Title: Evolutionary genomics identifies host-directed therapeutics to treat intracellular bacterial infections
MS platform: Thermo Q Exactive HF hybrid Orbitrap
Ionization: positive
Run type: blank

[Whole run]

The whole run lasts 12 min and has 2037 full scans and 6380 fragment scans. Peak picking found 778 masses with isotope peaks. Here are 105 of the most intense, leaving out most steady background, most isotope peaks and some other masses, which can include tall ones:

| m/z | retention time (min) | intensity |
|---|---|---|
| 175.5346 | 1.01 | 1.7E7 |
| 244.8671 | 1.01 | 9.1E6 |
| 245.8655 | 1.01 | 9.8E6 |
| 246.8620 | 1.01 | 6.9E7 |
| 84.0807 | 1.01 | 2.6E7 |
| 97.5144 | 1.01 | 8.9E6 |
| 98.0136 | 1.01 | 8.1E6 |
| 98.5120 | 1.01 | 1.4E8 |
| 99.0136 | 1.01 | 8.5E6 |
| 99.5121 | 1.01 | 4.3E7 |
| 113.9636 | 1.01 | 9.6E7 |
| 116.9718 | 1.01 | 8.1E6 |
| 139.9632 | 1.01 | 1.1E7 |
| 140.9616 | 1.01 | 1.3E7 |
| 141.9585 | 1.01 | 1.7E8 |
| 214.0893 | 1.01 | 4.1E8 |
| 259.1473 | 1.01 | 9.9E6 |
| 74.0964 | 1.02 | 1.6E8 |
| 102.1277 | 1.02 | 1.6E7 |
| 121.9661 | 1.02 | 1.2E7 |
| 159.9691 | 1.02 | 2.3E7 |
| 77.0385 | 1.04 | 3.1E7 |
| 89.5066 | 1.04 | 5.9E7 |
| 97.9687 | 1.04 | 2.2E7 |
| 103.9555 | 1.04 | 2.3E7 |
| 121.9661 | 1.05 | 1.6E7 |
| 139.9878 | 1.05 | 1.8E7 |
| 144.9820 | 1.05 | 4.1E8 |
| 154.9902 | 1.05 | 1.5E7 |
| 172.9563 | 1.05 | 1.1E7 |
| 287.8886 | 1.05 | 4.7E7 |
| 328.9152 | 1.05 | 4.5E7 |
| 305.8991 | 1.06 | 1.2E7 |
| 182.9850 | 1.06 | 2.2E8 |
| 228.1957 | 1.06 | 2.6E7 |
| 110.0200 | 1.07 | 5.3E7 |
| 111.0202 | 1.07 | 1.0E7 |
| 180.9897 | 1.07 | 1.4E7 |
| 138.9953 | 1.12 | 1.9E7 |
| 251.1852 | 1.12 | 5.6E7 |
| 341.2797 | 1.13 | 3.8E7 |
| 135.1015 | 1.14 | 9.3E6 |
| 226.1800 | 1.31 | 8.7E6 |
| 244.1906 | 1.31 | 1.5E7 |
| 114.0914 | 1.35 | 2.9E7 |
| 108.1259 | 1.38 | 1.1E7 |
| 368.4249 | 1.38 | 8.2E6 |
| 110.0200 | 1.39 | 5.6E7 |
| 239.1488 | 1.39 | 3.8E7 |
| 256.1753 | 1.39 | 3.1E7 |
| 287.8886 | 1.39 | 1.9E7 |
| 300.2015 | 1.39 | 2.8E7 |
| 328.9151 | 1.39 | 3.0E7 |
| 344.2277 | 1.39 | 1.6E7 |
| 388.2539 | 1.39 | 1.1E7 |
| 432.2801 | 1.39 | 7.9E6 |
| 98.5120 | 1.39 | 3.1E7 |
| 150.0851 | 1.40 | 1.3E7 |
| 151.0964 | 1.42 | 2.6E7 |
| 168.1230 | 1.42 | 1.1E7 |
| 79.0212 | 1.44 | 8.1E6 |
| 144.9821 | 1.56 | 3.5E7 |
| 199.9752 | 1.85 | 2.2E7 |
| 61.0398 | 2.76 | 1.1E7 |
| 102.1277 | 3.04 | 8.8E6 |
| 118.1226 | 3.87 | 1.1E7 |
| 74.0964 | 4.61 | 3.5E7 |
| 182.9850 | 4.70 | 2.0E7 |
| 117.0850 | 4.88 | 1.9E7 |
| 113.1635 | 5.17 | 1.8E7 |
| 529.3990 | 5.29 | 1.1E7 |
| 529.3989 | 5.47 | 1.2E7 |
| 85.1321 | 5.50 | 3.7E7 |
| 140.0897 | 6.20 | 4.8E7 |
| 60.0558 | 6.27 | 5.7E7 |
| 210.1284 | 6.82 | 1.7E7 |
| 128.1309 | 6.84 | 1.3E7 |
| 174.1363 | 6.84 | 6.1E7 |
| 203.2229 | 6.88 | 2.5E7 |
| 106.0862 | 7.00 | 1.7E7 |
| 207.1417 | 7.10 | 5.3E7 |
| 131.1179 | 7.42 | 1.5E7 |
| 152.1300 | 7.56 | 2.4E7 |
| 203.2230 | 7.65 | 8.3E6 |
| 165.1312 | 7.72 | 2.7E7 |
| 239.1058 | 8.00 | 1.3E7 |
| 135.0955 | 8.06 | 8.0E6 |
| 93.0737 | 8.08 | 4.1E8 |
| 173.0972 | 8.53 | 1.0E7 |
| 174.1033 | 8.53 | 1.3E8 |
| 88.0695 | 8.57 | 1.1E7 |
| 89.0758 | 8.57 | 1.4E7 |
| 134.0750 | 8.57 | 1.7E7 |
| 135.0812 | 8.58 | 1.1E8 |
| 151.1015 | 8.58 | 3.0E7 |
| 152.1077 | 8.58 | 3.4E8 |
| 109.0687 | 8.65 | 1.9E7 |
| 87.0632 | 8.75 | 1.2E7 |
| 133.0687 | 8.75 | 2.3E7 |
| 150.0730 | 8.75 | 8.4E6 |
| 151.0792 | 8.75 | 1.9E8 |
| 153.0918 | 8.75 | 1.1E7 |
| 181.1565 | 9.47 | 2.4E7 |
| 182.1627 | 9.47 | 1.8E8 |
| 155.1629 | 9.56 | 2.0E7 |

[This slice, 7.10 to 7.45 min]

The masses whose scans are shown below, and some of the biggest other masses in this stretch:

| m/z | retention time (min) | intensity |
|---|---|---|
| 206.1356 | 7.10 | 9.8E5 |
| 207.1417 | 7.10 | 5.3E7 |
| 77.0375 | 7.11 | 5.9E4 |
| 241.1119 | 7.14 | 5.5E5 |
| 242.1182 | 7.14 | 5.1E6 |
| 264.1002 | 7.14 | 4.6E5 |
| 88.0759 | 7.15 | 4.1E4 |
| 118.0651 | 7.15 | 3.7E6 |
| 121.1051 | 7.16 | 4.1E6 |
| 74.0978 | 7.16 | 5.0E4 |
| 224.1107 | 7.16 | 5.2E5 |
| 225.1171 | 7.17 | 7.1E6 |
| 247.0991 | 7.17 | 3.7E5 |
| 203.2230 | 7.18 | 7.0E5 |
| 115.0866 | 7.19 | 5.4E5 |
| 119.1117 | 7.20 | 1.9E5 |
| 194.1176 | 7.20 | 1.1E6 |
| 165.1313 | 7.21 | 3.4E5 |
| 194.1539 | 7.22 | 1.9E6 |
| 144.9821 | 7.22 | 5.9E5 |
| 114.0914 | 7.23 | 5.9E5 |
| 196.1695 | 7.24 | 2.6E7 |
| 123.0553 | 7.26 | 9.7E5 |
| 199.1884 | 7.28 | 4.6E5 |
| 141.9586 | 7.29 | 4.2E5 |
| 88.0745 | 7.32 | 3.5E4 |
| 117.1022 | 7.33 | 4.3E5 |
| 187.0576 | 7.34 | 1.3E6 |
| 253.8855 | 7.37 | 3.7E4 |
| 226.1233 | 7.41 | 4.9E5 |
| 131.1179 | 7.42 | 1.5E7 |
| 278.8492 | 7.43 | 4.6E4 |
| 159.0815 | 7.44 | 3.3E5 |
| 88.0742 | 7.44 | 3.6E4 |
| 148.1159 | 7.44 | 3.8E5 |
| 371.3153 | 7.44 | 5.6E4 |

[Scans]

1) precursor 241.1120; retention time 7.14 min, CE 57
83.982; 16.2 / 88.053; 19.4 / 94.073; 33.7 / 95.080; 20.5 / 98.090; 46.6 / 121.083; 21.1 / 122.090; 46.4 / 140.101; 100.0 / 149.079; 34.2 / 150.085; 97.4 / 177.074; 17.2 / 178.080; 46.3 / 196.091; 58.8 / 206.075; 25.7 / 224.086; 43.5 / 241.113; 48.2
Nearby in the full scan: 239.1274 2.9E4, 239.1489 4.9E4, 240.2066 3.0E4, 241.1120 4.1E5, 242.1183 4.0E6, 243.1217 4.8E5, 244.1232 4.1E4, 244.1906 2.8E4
Losses from the precursor: NH3 to 224.086, H2O + NH3 to 206.075, CH3NO to 196.091. No confident formula. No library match.

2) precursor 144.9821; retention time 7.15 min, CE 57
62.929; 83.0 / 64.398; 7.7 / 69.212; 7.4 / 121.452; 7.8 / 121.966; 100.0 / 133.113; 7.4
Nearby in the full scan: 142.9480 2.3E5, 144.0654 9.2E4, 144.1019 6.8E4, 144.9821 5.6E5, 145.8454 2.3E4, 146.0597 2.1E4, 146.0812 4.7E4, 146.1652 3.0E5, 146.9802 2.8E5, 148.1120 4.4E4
Reads as inorganic or metal-containing ion. This scan alone may not settle the call. Estimated probability 0.78.

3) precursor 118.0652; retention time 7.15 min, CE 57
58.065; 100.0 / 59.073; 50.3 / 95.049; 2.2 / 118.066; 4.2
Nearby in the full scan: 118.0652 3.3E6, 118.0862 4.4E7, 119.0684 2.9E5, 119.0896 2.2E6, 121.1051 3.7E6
Composition C8H8N+; not identified further. The spectrum may be mixed.

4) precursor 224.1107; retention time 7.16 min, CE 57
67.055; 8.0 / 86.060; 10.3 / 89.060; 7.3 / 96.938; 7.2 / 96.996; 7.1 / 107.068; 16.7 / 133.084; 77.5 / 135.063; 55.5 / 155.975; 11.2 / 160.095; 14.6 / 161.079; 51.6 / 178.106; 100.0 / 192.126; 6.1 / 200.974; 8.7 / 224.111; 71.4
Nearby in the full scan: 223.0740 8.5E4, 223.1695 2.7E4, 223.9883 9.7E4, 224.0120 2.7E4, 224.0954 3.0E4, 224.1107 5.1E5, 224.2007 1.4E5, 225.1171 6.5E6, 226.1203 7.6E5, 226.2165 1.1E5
Losses from the precursor: CH2O2 to 178.106, CH2O2 + H2O to 160.095. By mass alone: 86.060 C4H8NO+, 67.055 C5H7+. No confident formula. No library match.

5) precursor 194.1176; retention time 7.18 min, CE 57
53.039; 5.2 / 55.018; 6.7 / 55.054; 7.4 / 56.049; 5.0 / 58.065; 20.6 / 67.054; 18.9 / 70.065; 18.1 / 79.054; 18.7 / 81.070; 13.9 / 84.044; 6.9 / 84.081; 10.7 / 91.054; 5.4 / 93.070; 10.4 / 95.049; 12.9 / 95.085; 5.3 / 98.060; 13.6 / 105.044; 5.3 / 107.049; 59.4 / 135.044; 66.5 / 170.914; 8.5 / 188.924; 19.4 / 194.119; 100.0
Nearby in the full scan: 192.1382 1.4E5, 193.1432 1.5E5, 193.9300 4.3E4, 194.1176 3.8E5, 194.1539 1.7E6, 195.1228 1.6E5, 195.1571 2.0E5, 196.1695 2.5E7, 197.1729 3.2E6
Losses from the precursor: C3H9N to 135.044. By mass alone: 107.049 C7H7O+, 98.060 C5H8NO+, 95.085 C7H11+, 95.049 C6H7O+, 93.070 C7H9+, 91.054 C7H7+, 84.081 C5H10N+, 84.044 C4H6NO+, 81.070 C6H9+, 79.054 C6H7+, 70.065 C4H8N+, 67.054 C5H7+, 58.065 C3H8N+, 56.049 C3H6N+, 55.054 C4H7+, 55.018 C3H3O+, 53.039 C4H5+. Often a marker: 84.081 (lysine or pipecolate immonium), 70.065 (proline immonium); isomers are possible. No confident formula. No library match. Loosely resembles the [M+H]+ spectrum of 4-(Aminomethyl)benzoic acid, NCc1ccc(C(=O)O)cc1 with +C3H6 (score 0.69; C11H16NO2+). The spectrum may be mixed.

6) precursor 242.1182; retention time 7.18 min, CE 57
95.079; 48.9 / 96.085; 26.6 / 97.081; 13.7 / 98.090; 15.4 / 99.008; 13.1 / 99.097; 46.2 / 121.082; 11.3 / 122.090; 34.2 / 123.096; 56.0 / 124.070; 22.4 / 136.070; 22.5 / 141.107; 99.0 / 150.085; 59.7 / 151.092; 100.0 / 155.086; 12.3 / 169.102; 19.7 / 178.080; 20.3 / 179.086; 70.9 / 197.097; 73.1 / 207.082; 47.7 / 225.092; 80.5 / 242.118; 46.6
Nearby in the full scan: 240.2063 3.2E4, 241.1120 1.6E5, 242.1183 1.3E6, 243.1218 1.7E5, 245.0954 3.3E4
Losses from the precursor: NH3 to 225.092, H2O + NH3 to 207.082, CH3NO to 197.097. By mass alone: 155.086 C12H11+. No confident formula. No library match.

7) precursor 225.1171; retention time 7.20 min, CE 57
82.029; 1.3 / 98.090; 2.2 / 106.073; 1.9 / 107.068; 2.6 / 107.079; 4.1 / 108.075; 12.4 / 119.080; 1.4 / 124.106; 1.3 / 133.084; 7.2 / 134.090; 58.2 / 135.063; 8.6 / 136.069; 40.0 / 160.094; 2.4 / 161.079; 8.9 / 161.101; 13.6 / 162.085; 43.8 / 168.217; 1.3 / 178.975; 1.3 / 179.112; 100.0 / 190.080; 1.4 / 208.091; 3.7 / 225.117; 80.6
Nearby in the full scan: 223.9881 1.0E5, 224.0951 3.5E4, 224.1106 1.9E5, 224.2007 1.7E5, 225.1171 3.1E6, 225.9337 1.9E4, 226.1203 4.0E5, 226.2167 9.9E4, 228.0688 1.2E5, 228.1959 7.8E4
Losses from the precursor: CH2O2 to 179.112, CH2O2 + H2O to 161.101. No confident formula. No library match.

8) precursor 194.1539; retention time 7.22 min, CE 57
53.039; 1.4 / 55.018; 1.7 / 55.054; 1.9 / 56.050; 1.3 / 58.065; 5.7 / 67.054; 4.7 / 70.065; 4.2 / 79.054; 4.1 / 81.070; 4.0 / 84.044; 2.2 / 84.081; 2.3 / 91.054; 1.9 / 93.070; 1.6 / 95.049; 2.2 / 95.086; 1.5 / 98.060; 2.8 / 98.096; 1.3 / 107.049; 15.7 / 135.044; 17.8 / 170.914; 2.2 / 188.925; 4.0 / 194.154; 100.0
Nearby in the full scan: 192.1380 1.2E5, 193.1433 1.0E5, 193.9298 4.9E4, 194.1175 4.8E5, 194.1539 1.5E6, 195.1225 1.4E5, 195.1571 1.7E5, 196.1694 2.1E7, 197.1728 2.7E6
Likely formula C12H19NO ([M+H]+, ion C12H20NO+). Estimated probability 0.74.
Possible structures for C12H19NO [M+H]+ (probability): 1-azatricyclo[7.3.1.05,13]tridecan-2-one, O=C1CCC2CCCC3CCCN1C32 17%; none of these 83%
Peak formulas, by exact mass: 53.039 = C4H5+; 55.018 = C3H3O+; 55.054 = C4H7+; 56.050 = C3H6N+; 58.065 = C3H8N+; 67.054 = C5H7+; 70.065 = C4H8N+; 79.054 = C6H7+; 81.070 = C6H9+; 84.044 = C4H6NO+; 84.081 = C5H10N+; 91.054 = C7H7+; 93.070 = C7H9+; 95.049 = C6H7O+ loss of C6H13N; 95.086 = C7H11+ loss of C5H9NO; 98.060 = C5H8NO+ loss of C7H12; 98.096 = C6H12N+ loss of C6H8O; 107.049 = C7H7O+ loss of C5H13N; 194.154 = precursor

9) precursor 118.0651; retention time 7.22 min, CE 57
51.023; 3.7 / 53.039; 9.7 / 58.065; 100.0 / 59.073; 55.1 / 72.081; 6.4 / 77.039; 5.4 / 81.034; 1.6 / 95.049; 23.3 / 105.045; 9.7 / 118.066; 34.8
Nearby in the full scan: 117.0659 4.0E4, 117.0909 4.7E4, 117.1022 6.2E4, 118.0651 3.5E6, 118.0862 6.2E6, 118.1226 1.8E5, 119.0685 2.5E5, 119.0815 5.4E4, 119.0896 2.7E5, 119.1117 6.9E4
Composition C8H8N+; not identified further. The spectrum may be mixed.

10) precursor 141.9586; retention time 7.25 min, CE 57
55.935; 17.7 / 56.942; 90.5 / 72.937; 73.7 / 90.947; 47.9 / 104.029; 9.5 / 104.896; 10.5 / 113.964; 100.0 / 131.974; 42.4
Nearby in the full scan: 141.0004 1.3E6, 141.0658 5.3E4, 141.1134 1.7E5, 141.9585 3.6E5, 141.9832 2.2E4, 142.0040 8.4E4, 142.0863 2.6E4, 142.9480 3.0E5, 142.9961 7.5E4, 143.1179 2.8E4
Reads as inorganic or metal-containing ion. Estimated probability 0.80.

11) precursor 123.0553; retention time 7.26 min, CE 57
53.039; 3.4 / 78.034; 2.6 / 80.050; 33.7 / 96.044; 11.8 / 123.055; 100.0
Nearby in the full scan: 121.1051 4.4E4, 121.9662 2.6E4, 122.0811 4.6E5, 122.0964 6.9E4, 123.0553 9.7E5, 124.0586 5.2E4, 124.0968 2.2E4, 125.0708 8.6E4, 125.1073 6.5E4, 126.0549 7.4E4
Likely Nicotinamide, NC(=O)c1cccnc1 (C6H6N2O, [M+H]+). Estimated probability 0.89.
Possible structures for C6H6N2O [M+H]+ (probability): Nicotinamide, NC(=O)c1cccnc1 89%; none of these 11%
Peak formulas, by exact mass: 53.039 = C4H5+ loss of C2H2N2O; 78.034 = C5H4N+ loss of CH3NO; 80.050 = C5H6N+ loss of HNCO; 96.044 = C5H6NO+ loss of HCN; 123.055 = precursor

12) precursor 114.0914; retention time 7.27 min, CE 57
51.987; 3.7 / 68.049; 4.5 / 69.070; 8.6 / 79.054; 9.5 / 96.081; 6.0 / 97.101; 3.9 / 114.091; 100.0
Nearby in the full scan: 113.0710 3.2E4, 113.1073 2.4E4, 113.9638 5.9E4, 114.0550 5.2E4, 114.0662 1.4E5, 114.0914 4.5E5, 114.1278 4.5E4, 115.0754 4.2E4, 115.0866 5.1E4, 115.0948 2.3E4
[M+H]+ of C6H11NO; a weak lead is Caprolactam, OC1=NCCCCC1 or something close to it. Estimated probability 0.52.
Possible structures for C6H11NO [M+H]+ (probability): Caprolactam, OC1=NCCCCC1 34%; 2-iminocyclohexan-1-ol, N=C1CCCCC1O 11%; Cyclohexanone oxime, ON=C1CCCCC1 8%; 3-iminocyclohexan-1-ol, N=C1CCCC(O)C1 4%; none of these 43%
Peak formulas, by exact mass: 68.049 = C4H6N+ loss of C2H6O; 69.070 = C5H9+ loss of CH3NO; 79.054 = C6H7+ loss of H2O + NH3; 96.081 = C6H10N+ loss of H2O; 114.091 = precursor

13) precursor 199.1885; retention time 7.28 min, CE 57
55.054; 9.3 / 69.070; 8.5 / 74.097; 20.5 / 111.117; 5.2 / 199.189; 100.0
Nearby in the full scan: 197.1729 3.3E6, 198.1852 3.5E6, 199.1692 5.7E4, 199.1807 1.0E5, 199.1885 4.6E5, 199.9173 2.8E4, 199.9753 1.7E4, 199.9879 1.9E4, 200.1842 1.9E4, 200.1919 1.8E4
Likely Azacyclotridecan-2-one, O=C1CCCCCCCCCCCN1 (C12H23NO, [M+H]+). What was isolated is the M+1 isotope of that ion. Estimated probability 0.70.

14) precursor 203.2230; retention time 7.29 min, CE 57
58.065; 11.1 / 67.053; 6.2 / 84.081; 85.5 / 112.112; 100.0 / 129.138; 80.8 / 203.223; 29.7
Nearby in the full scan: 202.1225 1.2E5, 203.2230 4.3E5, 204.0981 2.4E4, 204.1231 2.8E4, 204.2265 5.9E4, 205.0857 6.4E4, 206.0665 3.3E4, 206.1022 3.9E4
Tentatively Spermine, NCCCNCCCCNCCCN (C10H26N4, [M+H]+). Estimated probability 0.69.
Possible structures for C10H26N4 [M+H]+ (probability): Spermine, NCCCNCCCCNCCCN 69%; none of these 31%
Peak formulas, by exact mass: 58.065 = C3H8N+; 84.081 = C5H10N+; 129.138 = C7H17N2+ loss of C3H10N2; 203.223 = precursor

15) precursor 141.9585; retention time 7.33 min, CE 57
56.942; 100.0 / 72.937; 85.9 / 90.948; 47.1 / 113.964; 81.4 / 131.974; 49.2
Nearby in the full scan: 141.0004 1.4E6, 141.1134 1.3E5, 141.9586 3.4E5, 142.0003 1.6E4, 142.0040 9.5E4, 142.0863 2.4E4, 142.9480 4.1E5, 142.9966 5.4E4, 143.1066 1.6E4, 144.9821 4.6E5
Reads as inorganic or metal-containing ion. Estimated probability 0.80.

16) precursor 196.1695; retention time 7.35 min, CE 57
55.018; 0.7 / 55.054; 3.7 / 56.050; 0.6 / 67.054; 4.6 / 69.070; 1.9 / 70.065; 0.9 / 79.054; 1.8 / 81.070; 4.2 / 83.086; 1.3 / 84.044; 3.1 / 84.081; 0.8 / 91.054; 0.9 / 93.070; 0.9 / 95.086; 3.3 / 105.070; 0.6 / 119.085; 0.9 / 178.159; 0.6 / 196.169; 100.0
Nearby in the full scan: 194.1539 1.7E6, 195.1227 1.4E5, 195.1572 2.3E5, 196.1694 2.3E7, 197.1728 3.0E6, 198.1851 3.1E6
Composition C12H22NO+; not identified further. Estimated probability 1.00.
Peak formulas, by exact mass: 55.018 = C3H3O+; 55.054 = C4H7+; 56.050 = C3H6N+; 67.054 = C5H7+; 69.070 = C5H9+; 70.065 = C4H8N+; 79.054 = C6H7+; 81.070 = C6H9+; 83.086 = C6H11+; 84.044 = C4H6NO+; 84.081 = C5H10N+; 91.054 = C7H7+; 93.070 = C7H9+; 95.086 = C7H11+; 105.070 = C8H9+; 119.085 = C9H11+; 178.159 = C12H20N+ loss of H2O; 196.169 = precursor

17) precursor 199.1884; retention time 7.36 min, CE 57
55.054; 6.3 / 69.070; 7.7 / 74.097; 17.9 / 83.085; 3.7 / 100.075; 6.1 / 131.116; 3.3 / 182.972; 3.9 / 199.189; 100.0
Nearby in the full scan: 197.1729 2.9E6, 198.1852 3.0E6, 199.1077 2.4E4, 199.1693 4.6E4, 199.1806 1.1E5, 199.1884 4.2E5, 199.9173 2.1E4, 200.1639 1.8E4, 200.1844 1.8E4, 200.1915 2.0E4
Tentative composition C12H24NO+. What was isolated is the M+1 isotope of that ion. Estimated probability 0.81.

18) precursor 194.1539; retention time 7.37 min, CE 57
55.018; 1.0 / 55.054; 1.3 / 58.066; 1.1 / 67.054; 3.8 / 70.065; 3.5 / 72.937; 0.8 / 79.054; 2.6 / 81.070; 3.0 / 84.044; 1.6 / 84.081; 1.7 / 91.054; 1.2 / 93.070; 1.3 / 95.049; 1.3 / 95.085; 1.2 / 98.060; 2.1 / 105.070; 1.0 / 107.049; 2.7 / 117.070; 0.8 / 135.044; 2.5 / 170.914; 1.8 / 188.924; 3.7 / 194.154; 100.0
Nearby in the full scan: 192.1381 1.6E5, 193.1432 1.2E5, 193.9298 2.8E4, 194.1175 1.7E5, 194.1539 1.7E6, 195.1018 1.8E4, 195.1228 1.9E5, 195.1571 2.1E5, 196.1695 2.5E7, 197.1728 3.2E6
Composition C12H20NO+; not identified further. Estimated probability 0.99.
Peak formulas, by exact mass: 55.018 = C3H3O+; 55.054 = C4H7+; 58.066 = C3H8N+; 67.054 = C5H7+; 70.065 = C4H8N+; 79.054 = C6H7+; 81.070 = C6H9+; 84.044 = C4H6NO+; 84.081 = C5H10N+; 91.054 = C7H7+; 93.070 = C7H9+; 95.049 = C6H7O+ loss of C6H13N; 95.085 = C7H11+ loss of C5H9NO; 98.060 = C5H8NO+ loss of C7H12; 105.070 = C8H9+ loss of C4H11NO; 107.049 = C7H7O+ loss of C5H13N; 117.070 = C9H9+; 194.154 = precursor

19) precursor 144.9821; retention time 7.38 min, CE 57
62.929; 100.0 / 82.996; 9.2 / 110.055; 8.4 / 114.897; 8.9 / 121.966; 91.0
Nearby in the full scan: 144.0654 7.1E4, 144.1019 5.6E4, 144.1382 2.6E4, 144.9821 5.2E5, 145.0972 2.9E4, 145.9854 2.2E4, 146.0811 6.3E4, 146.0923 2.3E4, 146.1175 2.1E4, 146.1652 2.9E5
Reads as inorganic or metal-containing ion. Estimated probability 0.65.

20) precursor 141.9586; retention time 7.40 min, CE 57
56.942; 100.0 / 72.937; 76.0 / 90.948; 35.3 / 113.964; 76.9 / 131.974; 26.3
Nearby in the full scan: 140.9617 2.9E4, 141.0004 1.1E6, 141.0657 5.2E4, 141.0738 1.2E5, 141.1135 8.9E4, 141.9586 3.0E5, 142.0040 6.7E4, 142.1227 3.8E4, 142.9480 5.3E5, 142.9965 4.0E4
Reads as inorganic or metal-containing ion. Estimated probability 0.80.

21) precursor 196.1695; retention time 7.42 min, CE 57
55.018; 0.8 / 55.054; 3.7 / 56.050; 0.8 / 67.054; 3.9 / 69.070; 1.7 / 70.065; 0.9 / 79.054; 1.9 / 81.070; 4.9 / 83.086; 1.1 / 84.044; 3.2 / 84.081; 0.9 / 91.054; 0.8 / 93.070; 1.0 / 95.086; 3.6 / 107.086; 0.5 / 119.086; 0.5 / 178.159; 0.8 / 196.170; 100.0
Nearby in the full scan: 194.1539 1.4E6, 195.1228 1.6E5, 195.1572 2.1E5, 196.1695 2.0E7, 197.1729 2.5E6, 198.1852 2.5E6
Likely formula C12H21NO ([M+H]+, ion C12H22NO+). Estimated probability 0.75.
Possible structures for C12H21NO [M+H]+ (probability): 5-[(E)-oct-1-enyl]pyrrolidin-2-one, CCCCCCC=CC1CCC(=O)N1 17%; none of these 83%
Peak formulas, by exact mass: 55.018 = C3H3O+; 55.054 = C4H7+; 56.050 = C3H6N+; 67.054 = C5H7+; 69.070 = C5H9+; 70.065 = C4H8N+; 79.054 = C6H7+; 81.070 = C6H9+; 83.086 = C6H11+; 84.044 = C4H6NO+; 84.081 = C5H10N+; 91.054 = C7H7+; 93.070 = C7H9+; 95.086 = C7H11+; 107.086 = C8H11+ loss of C4H11NO; 119.086 = C9H11+; 178.159 = C12H20N+ loss of H2O; 196.170 = precursor

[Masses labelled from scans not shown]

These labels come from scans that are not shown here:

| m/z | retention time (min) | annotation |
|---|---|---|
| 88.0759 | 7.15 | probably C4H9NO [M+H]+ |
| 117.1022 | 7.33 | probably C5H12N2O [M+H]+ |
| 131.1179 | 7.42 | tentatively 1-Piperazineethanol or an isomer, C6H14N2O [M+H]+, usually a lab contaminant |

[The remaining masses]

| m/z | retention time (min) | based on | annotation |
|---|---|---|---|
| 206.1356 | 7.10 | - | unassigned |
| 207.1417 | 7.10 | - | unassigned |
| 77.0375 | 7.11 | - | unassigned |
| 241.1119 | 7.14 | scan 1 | unassigned |
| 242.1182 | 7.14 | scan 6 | unassigned |
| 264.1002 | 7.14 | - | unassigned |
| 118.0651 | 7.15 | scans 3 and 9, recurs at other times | probably C8H8N+ (the spectrum may be mixed) (perhaps background, or a peak's tail) |
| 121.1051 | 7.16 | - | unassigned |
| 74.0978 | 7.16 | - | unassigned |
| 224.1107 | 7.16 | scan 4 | unassigned |
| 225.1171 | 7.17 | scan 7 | unassigned |
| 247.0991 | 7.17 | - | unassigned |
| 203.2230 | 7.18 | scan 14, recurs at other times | tentatively Spermine, C10H26N4 [M+H]+ (perhaps background, or a peak's tail) |
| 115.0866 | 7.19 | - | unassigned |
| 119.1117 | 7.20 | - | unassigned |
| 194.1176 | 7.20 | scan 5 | unassigned |
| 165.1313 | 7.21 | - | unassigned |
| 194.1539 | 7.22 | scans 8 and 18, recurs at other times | probably C12H19NO [M+H]+ (perhaps background, or a peak's tail) |
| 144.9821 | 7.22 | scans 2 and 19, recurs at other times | probably an inorganic or metal-containing ion (perhaps background, or a peak's tail) |
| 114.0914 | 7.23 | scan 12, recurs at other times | tentatively Caprolactam or an isomer, C6H11NO [M+H]+, usually a lab contaminant (perhaps background, or a peak's tail) |
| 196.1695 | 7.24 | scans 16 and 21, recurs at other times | probably C12H21NO [M+H]+ (perhaps background, or a peak's tail) |
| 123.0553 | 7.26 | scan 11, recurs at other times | likely Nicotinamide, C6H6N2O [M+H]+ (perhaps background, or a peak's tail) |
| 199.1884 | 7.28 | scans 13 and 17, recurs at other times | perhaps an isotope peak of C12H24NO+ (perhaps background, or a peak's tail) |
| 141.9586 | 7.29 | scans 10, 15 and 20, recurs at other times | probably an inorganic or metal-containing ion (perhaps background, or a peak's tail) |
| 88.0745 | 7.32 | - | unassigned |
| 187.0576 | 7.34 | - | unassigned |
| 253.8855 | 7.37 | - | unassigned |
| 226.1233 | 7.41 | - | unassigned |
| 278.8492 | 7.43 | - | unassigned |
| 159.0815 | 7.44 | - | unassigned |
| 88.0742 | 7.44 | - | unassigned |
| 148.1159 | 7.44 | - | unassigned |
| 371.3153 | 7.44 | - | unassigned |